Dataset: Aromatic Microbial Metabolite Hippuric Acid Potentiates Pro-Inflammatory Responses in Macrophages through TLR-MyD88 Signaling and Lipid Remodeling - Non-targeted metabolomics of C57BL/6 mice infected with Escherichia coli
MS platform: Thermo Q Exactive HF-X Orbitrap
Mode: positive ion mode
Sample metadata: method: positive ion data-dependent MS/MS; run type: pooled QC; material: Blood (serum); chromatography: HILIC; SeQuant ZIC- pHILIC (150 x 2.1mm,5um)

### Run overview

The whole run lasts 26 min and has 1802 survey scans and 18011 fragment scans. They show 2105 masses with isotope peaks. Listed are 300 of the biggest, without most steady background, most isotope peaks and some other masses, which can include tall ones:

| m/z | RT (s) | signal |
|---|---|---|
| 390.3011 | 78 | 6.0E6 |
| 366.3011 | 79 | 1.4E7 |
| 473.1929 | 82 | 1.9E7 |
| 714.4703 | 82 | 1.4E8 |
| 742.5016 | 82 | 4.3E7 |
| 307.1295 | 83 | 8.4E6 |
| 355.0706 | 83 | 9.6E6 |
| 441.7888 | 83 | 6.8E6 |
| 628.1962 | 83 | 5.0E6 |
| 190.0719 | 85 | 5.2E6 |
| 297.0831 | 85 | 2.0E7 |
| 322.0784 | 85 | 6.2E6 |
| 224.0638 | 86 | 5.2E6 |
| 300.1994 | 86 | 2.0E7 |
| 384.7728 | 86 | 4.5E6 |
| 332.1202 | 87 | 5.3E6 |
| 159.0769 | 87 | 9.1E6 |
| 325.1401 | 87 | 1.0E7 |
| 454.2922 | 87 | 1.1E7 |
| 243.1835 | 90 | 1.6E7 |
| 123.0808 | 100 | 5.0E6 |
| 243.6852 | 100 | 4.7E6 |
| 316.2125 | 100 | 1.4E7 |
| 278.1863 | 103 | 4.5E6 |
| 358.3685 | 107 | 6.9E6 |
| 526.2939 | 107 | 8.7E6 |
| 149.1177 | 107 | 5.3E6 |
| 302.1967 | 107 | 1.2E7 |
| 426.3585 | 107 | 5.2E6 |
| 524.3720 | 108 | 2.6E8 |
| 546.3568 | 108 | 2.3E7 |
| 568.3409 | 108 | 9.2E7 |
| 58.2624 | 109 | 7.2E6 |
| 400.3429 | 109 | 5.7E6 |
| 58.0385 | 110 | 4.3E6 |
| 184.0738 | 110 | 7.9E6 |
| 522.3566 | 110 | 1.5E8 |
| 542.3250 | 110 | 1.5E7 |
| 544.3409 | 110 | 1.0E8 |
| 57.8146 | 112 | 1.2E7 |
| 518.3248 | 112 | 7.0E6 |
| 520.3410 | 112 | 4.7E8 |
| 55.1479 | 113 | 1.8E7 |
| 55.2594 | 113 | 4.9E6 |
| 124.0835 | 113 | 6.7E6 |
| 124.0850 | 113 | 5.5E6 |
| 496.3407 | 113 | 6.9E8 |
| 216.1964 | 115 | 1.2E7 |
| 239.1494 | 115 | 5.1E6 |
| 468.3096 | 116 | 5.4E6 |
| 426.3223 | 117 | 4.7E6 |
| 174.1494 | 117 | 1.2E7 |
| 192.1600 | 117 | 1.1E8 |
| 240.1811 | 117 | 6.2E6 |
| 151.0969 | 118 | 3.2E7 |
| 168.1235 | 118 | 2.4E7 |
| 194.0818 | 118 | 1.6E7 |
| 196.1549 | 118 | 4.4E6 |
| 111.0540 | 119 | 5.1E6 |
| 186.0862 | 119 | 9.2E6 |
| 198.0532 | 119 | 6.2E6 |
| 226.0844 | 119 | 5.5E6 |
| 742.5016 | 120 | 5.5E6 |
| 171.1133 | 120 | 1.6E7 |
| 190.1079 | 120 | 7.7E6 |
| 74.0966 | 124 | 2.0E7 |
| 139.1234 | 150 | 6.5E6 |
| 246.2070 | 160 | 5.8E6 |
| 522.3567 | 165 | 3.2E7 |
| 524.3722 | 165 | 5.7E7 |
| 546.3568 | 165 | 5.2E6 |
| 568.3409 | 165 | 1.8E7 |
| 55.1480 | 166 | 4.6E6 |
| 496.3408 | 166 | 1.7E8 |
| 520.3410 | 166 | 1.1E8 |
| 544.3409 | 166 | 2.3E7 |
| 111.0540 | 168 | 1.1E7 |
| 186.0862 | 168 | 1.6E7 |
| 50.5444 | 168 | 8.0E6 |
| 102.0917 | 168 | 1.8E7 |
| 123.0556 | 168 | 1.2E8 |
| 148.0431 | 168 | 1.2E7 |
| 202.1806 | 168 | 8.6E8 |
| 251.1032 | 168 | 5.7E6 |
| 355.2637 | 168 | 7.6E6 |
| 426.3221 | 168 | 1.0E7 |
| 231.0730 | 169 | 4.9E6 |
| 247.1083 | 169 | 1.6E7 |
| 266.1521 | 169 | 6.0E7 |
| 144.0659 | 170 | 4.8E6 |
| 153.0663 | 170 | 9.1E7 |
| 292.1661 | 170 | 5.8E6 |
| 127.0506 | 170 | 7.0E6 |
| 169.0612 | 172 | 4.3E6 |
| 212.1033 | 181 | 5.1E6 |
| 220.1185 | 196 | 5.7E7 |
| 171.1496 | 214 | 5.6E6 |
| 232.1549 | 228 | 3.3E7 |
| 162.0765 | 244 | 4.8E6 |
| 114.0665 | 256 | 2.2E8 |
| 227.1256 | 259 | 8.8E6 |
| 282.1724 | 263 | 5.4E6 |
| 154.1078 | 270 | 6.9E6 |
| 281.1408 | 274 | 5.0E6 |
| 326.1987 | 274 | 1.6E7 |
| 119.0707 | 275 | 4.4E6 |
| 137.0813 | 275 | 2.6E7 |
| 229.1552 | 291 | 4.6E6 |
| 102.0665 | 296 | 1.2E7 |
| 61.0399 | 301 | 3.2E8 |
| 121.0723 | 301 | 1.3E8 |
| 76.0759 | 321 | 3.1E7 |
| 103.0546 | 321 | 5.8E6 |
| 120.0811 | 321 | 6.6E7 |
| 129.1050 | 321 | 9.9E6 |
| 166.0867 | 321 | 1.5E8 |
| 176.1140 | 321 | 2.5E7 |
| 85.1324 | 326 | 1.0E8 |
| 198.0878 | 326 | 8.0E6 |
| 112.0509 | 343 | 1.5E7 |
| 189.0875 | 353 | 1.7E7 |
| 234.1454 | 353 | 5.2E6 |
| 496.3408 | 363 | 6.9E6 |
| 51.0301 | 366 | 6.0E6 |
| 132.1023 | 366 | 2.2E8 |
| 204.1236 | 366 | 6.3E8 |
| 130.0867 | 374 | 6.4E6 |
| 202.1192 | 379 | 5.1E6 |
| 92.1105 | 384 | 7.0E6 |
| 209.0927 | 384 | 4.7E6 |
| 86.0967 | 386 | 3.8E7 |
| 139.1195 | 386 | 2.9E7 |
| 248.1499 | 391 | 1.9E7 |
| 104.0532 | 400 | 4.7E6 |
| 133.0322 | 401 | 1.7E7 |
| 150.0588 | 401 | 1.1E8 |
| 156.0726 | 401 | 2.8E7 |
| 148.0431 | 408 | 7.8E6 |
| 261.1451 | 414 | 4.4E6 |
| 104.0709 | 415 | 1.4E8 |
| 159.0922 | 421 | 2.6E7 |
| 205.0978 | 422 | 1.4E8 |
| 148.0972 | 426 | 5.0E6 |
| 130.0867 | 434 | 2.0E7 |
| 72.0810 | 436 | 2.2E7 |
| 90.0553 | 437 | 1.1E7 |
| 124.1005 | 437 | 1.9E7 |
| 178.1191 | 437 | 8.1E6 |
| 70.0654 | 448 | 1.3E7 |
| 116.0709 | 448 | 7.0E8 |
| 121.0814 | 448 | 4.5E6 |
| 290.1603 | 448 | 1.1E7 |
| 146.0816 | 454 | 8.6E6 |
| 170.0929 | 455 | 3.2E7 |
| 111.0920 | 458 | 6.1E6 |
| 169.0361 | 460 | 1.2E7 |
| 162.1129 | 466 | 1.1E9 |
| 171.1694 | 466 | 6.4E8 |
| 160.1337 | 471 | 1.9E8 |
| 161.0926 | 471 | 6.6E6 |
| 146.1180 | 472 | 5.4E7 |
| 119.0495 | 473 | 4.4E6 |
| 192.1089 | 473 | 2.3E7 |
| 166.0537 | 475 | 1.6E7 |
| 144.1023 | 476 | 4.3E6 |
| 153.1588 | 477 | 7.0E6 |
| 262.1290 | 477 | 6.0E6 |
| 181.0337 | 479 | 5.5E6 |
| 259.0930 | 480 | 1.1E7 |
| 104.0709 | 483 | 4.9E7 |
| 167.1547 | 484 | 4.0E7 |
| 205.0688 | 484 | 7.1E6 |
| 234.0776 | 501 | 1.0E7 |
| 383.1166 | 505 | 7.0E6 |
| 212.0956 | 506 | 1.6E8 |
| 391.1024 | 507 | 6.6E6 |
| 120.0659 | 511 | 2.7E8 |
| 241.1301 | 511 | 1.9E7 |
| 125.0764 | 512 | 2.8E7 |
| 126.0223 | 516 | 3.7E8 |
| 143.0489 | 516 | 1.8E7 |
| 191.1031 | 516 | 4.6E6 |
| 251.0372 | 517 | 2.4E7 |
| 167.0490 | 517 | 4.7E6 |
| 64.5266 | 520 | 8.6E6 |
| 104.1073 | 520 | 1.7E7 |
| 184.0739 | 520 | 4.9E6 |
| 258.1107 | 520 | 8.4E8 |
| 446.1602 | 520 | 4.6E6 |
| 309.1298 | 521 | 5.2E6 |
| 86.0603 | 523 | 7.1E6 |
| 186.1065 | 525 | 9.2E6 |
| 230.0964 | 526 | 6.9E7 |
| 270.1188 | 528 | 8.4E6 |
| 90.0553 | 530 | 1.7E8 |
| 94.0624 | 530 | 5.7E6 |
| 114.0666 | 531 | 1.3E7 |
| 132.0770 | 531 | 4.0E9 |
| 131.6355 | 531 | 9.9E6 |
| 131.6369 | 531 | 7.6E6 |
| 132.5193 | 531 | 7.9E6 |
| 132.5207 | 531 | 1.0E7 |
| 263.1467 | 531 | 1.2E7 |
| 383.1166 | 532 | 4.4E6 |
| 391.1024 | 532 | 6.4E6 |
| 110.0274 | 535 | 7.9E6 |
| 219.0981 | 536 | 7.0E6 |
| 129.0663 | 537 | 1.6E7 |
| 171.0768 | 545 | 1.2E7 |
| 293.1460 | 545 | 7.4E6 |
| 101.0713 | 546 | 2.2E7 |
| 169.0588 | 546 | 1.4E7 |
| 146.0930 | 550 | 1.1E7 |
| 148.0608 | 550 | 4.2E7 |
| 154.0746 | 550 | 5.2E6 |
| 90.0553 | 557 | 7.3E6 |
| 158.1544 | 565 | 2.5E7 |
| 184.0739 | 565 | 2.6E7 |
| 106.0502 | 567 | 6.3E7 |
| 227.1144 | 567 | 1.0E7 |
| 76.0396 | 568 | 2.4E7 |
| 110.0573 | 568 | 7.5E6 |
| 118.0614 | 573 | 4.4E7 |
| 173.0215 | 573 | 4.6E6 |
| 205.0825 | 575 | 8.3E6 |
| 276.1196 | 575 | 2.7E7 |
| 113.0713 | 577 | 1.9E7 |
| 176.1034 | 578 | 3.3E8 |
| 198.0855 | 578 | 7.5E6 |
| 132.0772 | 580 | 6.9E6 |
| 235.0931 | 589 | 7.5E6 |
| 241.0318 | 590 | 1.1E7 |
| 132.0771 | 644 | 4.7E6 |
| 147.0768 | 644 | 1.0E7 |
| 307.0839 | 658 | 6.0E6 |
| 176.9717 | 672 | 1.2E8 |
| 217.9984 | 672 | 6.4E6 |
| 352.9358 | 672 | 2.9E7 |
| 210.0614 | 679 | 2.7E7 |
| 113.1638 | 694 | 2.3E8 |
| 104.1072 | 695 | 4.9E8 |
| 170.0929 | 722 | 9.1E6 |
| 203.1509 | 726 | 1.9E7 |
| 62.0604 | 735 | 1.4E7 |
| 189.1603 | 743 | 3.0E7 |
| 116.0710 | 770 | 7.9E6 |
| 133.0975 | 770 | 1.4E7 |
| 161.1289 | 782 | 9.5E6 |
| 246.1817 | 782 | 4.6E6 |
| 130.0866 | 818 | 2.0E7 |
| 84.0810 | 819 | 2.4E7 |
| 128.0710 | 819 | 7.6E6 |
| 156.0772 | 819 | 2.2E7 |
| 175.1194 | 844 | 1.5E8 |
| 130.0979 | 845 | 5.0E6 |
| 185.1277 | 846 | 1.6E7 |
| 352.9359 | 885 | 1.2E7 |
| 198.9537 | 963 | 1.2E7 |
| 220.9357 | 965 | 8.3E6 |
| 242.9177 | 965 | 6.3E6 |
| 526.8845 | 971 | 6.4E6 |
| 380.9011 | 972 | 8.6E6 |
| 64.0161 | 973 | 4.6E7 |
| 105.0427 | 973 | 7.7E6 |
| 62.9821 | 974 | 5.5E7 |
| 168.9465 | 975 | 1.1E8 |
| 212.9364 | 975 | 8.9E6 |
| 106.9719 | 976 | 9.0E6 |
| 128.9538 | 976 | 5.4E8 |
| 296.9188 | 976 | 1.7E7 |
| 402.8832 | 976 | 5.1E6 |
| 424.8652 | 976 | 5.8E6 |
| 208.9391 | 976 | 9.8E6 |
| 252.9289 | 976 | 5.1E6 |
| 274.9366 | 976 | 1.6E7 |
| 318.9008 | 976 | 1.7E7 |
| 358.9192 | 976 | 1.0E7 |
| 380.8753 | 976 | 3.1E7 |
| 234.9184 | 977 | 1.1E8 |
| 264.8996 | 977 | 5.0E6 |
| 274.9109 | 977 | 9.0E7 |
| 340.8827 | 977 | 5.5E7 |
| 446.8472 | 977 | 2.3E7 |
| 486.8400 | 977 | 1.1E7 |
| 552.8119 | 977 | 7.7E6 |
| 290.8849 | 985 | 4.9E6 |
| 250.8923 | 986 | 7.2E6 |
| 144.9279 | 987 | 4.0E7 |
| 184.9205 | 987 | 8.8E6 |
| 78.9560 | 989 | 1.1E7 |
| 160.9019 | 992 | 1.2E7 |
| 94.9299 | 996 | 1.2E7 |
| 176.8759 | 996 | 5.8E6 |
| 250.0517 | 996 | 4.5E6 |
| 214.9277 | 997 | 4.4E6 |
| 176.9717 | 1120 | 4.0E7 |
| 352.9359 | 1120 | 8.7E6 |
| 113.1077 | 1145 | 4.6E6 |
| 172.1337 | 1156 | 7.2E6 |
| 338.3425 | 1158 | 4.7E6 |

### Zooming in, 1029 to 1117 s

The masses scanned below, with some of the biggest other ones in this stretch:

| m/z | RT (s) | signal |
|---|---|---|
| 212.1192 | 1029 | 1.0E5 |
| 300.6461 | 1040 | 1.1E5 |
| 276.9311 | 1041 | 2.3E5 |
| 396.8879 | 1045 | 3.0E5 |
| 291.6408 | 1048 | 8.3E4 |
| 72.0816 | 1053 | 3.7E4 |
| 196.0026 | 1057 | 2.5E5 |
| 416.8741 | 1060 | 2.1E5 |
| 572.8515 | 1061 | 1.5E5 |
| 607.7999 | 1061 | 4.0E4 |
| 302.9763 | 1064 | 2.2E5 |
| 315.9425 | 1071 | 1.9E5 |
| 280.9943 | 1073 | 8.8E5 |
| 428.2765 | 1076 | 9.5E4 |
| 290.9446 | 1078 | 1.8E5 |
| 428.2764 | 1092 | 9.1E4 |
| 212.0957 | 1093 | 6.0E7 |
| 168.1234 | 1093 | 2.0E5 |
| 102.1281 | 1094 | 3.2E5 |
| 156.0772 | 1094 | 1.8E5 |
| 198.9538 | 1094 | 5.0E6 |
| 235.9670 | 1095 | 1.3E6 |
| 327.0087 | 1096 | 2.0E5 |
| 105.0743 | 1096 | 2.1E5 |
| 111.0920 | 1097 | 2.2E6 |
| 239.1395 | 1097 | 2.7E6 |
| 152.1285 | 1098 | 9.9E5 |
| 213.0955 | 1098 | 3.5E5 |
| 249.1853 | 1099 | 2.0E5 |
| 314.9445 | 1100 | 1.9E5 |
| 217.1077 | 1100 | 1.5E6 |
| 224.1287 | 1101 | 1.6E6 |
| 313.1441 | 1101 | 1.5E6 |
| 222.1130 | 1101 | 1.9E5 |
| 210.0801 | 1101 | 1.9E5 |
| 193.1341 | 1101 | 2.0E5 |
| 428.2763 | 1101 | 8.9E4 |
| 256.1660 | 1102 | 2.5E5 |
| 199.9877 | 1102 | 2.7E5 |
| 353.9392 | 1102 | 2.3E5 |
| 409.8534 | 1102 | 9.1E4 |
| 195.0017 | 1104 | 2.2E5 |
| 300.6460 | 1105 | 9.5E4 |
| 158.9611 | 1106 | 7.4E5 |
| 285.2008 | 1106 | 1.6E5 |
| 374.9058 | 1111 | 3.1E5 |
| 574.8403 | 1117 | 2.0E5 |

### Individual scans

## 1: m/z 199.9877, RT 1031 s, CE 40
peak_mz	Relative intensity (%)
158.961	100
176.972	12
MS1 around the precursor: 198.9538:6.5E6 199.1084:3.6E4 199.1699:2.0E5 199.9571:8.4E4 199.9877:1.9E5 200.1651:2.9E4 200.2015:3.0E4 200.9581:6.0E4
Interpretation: Tentative composition C3H8NO5P2+. Estimated probability 0.52.
Assigned peaks: 158.961 CH5O5P2+ loss of C2H3N

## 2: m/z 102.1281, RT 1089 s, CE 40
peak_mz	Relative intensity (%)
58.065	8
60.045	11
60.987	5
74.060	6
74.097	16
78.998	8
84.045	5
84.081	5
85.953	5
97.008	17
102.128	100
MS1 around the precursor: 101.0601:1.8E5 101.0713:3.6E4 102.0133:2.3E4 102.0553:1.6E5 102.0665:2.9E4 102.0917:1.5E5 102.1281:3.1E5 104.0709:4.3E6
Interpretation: C6H16N+; most likely C6H15N as [M+H]+. No structure assigned. The spectrum may be mixed.

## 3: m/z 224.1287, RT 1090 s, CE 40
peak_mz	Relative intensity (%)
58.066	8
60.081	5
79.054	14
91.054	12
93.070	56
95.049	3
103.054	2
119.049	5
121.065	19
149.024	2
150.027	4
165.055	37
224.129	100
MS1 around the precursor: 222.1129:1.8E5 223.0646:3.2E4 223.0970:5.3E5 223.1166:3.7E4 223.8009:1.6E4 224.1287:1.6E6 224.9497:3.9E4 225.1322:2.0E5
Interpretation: Ion formula C12H18NO3+; adduct and structure open. Estimated probability 1.00.
Assigned peaks: 58.066 C3H8N+; 60.081 C3H10N+; 79.054 C6H7+; 91.054 C7H7+; 93.070 C7H9+; 95.049 C6H7O+; 119.049 C8H7O+; 121.065 C8H9O+; 165.055 C9H9O3+ loss of C3H9N; 224.129 precursor
Ranked candidates for C12H18NO3 [M]+: 10% tyrosine betaine, C[N+](C)(C)C(Cc1ccc(O)cc1)C(=O)O; 5% C[N+](C)(C)CC(OC(=O)O)c1ccccc1 (in silico); 85% something else

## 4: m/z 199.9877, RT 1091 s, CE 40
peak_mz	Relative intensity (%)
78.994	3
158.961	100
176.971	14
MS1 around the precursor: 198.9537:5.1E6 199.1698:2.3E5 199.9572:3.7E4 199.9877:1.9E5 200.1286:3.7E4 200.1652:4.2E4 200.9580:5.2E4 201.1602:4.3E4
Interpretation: Tentative composition C3H8NO5P2+. Estimated probability 0.74.
Assigned peaks: 158.961 CH5O5P2+ loss of C2H3N

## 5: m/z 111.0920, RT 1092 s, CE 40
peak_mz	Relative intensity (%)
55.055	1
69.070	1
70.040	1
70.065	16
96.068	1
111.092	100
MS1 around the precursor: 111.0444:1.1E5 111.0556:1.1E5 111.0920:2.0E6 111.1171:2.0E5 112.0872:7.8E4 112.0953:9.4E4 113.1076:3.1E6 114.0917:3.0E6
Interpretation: Ion formula C6H11N2+; adduct and structure open. Estimated probability 0.99.
Assigned peaks: 55.055 C4H7+ loss of C2H4N2; 69.070 C5H9+ loss of CH2N2; 70.065 C4H8N+ loss of C2H3N; 111.092 precursor

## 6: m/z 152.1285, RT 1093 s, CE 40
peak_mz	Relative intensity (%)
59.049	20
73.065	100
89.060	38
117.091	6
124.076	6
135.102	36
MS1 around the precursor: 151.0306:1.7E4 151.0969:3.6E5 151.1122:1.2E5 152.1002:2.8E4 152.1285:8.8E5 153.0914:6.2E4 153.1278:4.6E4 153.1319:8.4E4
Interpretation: C6H18NO3+; most likely C6H14O3 as [M+NH4]+. No structure assigned. Estimated probability 0.97. Class: Organooxygen compounds.
Assigned peaks: 59.049 C3H7O+; 73.065 C4H9O+; 89.060 C4H9O2+; 117.091 C6H13O2+ loss of H2O + NH3; 135.102 C6H15O3+ loss of NH3
Ranked candidates for C6H14O3 [M+NH4]+: 60% 2-(2-Ethoxyethoxy)ethanol, CCOCCOCCO; 40% something else

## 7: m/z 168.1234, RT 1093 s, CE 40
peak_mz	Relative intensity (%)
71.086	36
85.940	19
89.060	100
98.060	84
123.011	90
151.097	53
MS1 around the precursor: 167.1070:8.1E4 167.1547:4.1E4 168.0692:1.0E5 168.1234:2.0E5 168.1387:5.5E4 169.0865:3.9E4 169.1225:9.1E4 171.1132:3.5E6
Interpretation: Ion formula C6H18NO4+; adduct and structure open. Estimated probability 1.00. Class: Organooxygen compounds.
Assigned peaks: 71.086 C5H11+; 89.060 C4H9O2+; 151.097 C6H15O4+ loss of NH3

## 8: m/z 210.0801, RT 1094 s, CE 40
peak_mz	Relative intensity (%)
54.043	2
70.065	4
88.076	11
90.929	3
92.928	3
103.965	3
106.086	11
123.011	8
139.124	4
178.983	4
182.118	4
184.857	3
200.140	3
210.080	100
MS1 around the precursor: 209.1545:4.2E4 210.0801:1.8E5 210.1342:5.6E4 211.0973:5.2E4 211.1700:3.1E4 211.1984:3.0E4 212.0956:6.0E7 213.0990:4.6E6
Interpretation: Tentative composition C7H16NO4S+. This spectrum alone may not be enough to confirm it. Estimated probability 0.82.
Assigned peaks: 70.065 C4H8N+; 88.076 C4H10NO+; 106.086 C4H12NO2+; 123.011 C3H7O3S+ loss of C4H9NO; 210.080 precursor
Ranked candidates: 14% 3-[bis(2-hydroxyethyl)amino]propane-1-sulfonic acid, O=S(=O)(O)CCCN(CCO)CCO as [M+H-H2O]+; 3% 3[N-Morpholino]propane sulfonic acid, O=S(=O)(O)CCCN1CCOCC1 as [M+H]+; 83% something else

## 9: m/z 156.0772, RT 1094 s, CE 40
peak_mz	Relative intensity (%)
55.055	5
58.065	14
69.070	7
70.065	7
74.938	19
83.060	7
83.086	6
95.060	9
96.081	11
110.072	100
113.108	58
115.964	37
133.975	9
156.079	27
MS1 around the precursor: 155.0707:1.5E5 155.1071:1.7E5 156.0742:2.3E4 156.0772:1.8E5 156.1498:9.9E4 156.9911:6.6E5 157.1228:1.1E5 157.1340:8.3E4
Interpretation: Tentative composition C6H10N3O2+. This spectrum alone may not be enough to confirm it. The spectrum may be mixed.

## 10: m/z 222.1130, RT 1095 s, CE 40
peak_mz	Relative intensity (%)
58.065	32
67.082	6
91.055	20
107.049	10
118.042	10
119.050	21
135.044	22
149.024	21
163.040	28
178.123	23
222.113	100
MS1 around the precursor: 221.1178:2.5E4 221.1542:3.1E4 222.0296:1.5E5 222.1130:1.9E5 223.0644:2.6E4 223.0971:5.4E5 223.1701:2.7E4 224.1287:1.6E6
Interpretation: C12H16NO3+; most likely C12H16NO3 as [M]+. No structure assigned. Estimated probability 0.76.
Assigned peaks: 58.065 C3H8N+; 91.055 C7H7+; 107.049 C7H7O+; 118.042 C8H6O+•; 119.050 C8H7O+; 135.044 C8H7O2+ loss of C4H9NO; 149.024 C8H5O3+ loss of C4H11N; 163.040 C9H7O3+ loss of C3H9N; 178.123 C11H16NO+ loss of CO2; 222.113 precursor
Ranked candidates for C12H16NO3 [M]+: 20% C[N+](C)(C)CC(=O)c1ccc(C(=O)O)cc1 (in silico); 80% something else

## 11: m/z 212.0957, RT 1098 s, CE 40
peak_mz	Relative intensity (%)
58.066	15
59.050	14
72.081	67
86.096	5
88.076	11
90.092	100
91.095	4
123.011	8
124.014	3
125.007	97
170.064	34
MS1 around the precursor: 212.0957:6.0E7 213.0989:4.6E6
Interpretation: C7H18NO4S+; most likely C7H17NO4S as [M+H]+. No structure assigned. Estimated probability 0.74. Class: Organic sulfonic acids and derivatives.
Assigned peaks: 58.066 C3H8N+; 59.050 C3H7O+; 72.081 C4H10N+; 86.096 C5H12N+; 88.076 C4H10NO+; 90.092 C4H12NO+; 123.011 C3H7O3S+ loss of C4H11NO
Ranked candidates for C7H17NO4S [M+H]+: 34% C[N+](C)(CCO)CCCS(=O)(=O)[O-]; 4% CCN(CCO)CCCS(=O)(=O)O (in silico); 62% something else

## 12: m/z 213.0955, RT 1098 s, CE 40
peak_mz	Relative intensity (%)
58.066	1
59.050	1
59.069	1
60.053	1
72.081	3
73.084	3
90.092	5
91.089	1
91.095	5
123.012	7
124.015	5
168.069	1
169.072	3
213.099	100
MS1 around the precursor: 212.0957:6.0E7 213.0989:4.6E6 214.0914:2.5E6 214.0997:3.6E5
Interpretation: Fragments with one fitting formula: 169.072 C6H9N4O2+, 90.092 C4H12NO+, 59.050 C3H7O+, 58.066 C3H8N+. No confident formula. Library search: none. The spectrum may be mixed.

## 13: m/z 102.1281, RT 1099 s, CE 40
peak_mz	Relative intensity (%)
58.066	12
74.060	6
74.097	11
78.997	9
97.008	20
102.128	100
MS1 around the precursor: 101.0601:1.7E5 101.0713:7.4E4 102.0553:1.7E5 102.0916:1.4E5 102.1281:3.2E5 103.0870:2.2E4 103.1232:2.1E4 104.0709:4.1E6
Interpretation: C6H16N+; most likely C6H15N as [M+H]+. No structure assigned. The spectrum may be mixed.

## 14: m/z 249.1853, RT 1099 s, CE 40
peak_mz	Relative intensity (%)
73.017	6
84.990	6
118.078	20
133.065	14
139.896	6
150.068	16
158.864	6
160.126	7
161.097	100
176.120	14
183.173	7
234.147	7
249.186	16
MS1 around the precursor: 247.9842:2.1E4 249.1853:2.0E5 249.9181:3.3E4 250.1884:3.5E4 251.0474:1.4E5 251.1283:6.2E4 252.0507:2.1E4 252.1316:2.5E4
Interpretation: C16H25O2+; most likely C16H24O2 as [M+H]+. No structure assigned. Estimated probability 0.75.
Assigned peaks: 118.078 C9H10+•; 133.065 C9H9O+; 150.068 C9H10O2+•; 161.097 C11H13O+ loss of C5H12O; 176.120 C12H16O+•; 249.186 precursor

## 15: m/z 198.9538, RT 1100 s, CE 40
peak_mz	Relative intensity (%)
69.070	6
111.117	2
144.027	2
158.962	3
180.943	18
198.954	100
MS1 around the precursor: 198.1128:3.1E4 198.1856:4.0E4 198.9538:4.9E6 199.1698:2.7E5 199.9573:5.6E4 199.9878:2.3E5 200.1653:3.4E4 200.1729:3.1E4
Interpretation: [M+Na]+ of CH6O6P2, probably Medronic acid, O=P(O)(O)CP(=O)(O)O. Estimated probability 0.80. Class: Organic phosphonic acids and derivatives.
Assigned peaks: 158.962 CH5O5P2+ loss of HNaO; 180.943 CH4NaO5P2+ loss of H2O; 198.954 precursor
Ranked candidates for CH6O6P2 [M+Na]+: 80% Medronic acid, O=P(O)(O)CP(=O)(O)O; 20% something else

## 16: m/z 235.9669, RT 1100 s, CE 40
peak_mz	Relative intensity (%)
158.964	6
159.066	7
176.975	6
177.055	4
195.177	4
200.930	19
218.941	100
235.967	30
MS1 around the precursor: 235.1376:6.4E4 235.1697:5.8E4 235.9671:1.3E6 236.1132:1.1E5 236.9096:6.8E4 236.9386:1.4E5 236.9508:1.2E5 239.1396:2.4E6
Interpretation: Reads as inorganic or metal-containing ion. Estimated probability 0.80.

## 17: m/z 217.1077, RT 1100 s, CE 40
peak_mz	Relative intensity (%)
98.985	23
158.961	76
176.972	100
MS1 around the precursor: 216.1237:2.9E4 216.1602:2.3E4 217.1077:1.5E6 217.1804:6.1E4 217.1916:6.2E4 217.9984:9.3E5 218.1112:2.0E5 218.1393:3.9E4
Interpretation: Ion formula C10H17O5+; adduct and structure open. Another ion of the same compound would help confirm this. Some main peaks are unassigned, so the spectrum may be mixed.

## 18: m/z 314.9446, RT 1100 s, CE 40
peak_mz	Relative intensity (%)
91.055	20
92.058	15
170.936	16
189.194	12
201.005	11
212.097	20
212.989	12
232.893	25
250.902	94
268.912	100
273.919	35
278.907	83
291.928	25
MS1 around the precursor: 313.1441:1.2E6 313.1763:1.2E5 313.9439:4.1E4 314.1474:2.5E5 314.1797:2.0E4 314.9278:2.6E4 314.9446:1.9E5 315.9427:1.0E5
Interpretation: Reads as inorganic or metal-containing ion. Estimated probability 0.80.

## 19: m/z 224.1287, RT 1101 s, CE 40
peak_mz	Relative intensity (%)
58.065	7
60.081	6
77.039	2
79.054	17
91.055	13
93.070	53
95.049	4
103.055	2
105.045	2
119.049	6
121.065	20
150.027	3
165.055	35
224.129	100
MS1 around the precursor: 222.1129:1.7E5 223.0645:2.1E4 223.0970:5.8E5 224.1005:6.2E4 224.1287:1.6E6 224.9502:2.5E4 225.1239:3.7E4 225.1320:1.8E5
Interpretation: Ion formula C12H18NO3+; adduct and structure open. Estimated probability 1.00.
Assigned peaks: 58.065 C3H8N+; 60.081 C3H10N+; 79.054 C6H7+; 91.055 C7H7+; 93.070 C7H9+; 95.049 C6H7O+; 119.049 C8H7O+; 121.065 C8H9O+; 165.055 C9H9O3+ loss of C3H9N; 224.129 precursor
Ranked candidates for C12H18NO3 [M]+: 10% tyrosine betaine, C[N+](C)(C)C(Cc1ccc(O)cc1)C(=O)O; 5% C[N+](C)(C)CC(OC(=O)O)c1ccccc1 (in silico); 85% something else

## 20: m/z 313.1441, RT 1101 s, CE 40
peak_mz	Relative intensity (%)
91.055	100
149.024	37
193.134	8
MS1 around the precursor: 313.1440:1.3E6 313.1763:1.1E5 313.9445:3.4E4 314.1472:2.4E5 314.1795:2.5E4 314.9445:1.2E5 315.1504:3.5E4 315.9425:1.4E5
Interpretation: Likely Benzyl butyl phthalate, CCCCOC(=O)c1ccccc1C(=O)OCc1ccccc1 or a close isomer (C19H20O4, [M+H]+). Estimated probability 0.86. Class: Benzene and substituted derivatives.
Assigned peaks: 91.055 C7H7+; 149.024 C8H5O3+

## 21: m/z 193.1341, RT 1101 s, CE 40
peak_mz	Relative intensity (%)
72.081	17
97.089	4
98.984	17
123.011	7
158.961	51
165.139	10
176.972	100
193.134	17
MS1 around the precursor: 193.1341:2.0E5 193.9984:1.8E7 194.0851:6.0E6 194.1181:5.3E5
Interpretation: Tentative composition C11H17N2O+. This spectrum alone may not be enough to confirm it. Some main peaks are unassigned, so the spectrum may be mixed.

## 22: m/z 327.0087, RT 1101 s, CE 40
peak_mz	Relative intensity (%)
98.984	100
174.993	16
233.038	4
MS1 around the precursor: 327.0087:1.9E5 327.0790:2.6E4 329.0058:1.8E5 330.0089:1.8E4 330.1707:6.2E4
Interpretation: Tentative composition C9H19Cl3O4P+. Estimated probability 0.88. Class: Organic phosphoric acids and derivatives.

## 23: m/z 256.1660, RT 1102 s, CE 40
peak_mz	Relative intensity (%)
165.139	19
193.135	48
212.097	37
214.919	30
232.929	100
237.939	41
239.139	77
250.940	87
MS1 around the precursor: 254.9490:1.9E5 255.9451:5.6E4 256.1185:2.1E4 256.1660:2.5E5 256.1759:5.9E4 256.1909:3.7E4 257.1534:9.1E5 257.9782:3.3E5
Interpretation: Mass differences fit NH3 to 239.139. Fragments with one fitting formula: 165.139 C10H17N2+. No confident formula. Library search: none.

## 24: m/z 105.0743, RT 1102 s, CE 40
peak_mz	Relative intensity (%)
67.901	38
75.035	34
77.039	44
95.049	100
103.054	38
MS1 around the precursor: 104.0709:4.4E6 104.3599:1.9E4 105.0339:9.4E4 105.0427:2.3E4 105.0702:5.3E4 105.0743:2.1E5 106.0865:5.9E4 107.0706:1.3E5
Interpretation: Tentative composition C4H10NO2+. The selected precursor is its M+1 isotope peak.

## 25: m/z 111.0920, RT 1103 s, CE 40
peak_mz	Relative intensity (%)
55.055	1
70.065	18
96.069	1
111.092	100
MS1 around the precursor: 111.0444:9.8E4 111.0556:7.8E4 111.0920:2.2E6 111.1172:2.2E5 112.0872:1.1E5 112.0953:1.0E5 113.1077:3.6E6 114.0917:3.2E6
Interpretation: Ion formula C6H11N2+; adduct and structure open. Estimated probability 1.00.
Assigned peaks: 55.055 C4H7+ loss of C2H4N2; 70.065 C4H8N+ loss of C2H3N; 111.092 precursor

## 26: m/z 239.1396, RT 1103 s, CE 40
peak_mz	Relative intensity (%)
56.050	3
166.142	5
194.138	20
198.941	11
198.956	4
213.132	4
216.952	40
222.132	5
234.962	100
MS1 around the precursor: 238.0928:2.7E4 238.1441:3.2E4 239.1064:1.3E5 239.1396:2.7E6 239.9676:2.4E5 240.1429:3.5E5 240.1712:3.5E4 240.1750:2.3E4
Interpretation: Ion formula C12H19N2O3+; adduct and structure open. Another ion of the same compound would help confirm this. Some main peaks are unassigned, so the spectrum may be mixed.

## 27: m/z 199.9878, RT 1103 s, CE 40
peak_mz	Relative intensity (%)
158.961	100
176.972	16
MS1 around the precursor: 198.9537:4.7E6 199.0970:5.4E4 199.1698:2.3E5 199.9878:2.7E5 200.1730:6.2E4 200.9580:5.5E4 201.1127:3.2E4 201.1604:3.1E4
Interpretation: Tentative composition C3H8NO5P2+. Estimated probability 0.83.
Assigned peaks: 158.961 CH5O5P2+ loss of C2H3N

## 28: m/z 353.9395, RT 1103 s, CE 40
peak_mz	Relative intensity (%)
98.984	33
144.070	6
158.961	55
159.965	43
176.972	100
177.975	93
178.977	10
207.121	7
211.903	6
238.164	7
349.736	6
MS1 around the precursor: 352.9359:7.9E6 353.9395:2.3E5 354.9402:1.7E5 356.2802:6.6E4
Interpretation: Reads as inorganic or metal-containing ion. Estimated probability 0.80.

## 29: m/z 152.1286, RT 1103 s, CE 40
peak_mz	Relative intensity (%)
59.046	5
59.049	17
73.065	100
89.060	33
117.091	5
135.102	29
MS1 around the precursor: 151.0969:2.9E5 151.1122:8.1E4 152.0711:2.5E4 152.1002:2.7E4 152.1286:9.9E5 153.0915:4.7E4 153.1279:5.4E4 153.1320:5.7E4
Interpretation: C6H18NO3+; most likely C6H14O3 as [M+NH4]+. No structure assigned. Estimated probability 0.97. Class: Organooxygen compounds.
Assigned peaks: 59.049 C3H7O+; 73.065 C4H9O+; 89.060 C4H9O2+; 117.091 C6H13O2+ loss of H2O + NH3; 135.102 C6H15O3+ loss of NH3
Ranked candidates for C6H14O3 [M+NH4]+: 60% 2-(2-Ethoxyethoxy)ethanol, CCOCCOCCO; 40% something else

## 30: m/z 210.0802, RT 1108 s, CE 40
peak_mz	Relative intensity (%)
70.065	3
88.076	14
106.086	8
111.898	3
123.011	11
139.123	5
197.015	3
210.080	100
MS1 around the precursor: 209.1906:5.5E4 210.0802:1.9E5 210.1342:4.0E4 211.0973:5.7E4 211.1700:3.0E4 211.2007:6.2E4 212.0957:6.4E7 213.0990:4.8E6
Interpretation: Ion formula C7H16NO4S+; adduct and structure open. Estimated probability 0.99.
Assigned peaks: 70.065 C4H8N+; 88.076 C4H10NO+; 106.086 C4H12NO2+; 123.011 C3H7O3S+ loss of C4H9NO; 210.080 precursor
Ranked candidates: 19% 3-[bis(2-hydroxyethyl)amino]propane-1-sulfonic acid, O=S(=O)(O)CCCN(CCO)CCO as [M+H-H2O]+; 5% 3[N-Morpholino]propane sulfonic acid, O=S(=O)(O)CCCN1CCOCC1 as [M+H]+; 76% something else

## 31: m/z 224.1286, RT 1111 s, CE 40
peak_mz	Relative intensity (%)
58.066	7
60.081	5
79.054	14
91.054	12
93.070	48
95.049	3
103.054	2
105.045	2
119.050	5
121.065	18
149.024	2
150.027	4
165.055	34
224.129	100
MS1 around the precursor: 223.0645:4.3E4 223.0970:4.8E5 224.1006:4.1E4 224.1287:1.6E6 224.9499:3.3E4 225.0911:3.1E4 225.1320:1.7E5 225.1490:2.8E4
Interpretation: Ion formula C12H18NO3+; adduct and structure open. Estimated probability 1.00.
Assigned peaks: 58.066 C3H8N+; 60.081 C3H10N+; 79.054 C6H7+; 91.054 C7H7+; 93.070 C7H9+; 95.049 C6H7O+; 119.050 C8H7O+; 121.065 C8H9O+; 165.055 C9H9O3+ loss of C3H9N; 224.129 precursor
Ranked candidates for C12H18NO3 [M]+: 10% tyrosine betaine, C[N+](C)(C)C(Cc1ccc(O)cc1)C(=O)O; 5% C[N+](C)(C)CC(OC(=O)O)c1ccccc1 (in silico); 85% something else

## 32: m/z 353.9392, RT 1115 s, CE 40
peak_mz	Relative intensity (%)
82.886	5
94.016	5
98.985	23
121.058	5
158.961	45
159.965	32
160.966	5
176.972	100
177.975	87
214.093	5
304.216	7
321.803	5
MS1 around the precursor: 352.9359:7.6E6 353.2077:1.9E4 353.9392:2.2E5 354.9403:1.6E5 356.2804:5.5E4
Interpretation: Reads as inorganic or metal-containing ion. Estimated probability 0.80.

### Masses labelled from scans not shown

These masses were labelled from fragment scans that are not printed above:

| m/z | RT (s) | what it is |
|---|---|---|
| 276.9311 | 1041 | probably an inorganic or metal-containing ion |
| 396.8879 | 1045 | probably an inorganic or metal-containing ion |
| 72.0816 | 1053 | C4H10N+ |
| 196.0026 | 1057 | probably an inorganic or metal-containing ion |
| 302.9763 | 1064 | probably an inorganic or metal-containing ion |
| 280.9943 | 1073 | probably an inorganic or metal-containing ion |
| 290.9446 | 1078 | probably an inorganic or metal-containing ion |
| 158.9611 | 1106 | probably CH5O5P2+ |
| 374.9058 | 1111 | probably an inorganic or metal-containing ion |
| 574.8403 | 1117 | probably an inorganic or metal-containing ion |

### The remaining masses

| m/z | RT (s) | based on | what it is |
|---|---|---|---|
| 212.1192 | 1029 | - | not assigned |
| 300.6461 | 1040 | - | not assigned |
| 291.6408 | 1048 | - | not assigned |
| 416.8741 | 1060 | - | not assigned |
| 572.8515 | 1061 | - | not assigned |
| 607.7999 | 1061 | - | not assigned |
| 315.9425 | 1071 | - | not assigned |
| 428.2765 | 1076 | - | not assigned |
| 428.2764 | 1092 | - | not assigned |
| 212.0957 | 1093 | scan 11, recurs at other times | probably C7H17NO4S [M+H]+ (perhaps background, or a peak's tail) |
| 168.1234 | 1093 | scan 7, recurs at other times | C6H18NO4+ (perhaps background, or a peak's tail) |
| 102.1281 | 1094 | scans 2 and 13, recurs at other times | probably C6H15N [M+H]+ (the spectrum may be mixed) (perhaps background, or a peak's tail) |
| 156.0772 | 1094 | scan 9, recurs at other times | tentatively C6H10N3O2+ (the spectrum may be mixed) (perhaps background, or a peak's tail) |
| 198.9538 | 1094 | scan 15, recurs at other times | likely Medronic acid, CH6O6P2 [M+Na]+ (perhaps background, or a peak's tail) |
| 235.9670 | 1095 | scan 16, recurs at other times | probably an inorganic or metal-containing ion (perhaps background, or a peak's tail) |
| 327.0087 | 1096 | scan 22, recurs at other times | tentatively C9H19Cl3O4P+ (perhaps background, or a peak's tail) |
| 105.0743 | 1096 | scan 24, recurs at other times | perhaps an isotope peak of C4H10NO2+ (perhaps background, or a peak's tail) |
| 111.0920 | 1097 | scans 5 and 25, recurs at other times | C6H11N2+ (perhaps background, or a peak's tail) |
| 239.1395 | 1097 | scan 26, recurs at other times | probably C12H19N2O3+ (the spectrum may be mixed) (perhaps background, or a peak's tail) |
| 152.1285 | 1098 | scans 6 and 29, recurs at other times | probably C6H14O3 [M+NH4]+ (perhaps background, or a peak's tail) |
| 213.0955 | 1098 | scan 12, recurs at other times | not assigned (perhaps background, or a peak's tail) |
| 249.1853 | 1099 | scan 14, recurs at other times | probably C16H24O2 [M+H]+ (perhaps background, or a peak's tail) |
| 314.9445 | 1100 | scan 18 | probably an inorganic or metal-containing ion |
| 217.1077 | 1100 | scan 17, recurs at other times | probably C10H17O5+ (the spectrum may be mixed) (perhaps background, or a peak's tail) |
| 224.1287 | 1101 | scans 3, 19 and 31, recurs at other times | C12H18NO3+ (perhaps background, or a peak's tail) |
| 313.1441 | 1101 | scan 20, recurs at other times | likely Benzyl butyl phthalate or an isomer, C19H20O4 [M+H]+, usually a lab contaminant (perhaps background, or a peak's tail) |
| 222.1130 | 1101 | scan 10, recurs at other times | probably C12H16NO3 [M]+ (perhaps background, or a peak's tail) |
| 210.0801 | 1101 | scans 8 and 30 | tentatively C7H16NO4S+ |
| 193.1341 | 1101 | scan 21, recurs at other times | tentatively C11H17N2O+ (the spectrum may be mixed) (perhaps background, or a peak's tail) |
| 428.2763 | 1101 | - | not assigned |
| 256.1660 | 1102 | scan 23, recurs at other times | not assigned (perhaps background, or a peak's tail) |
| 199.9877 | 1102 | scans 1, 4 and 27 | tentatively C3H8NO5P2+ |
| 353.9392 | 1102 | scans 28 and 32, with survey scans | probably an isotope peak of 352.9359 |
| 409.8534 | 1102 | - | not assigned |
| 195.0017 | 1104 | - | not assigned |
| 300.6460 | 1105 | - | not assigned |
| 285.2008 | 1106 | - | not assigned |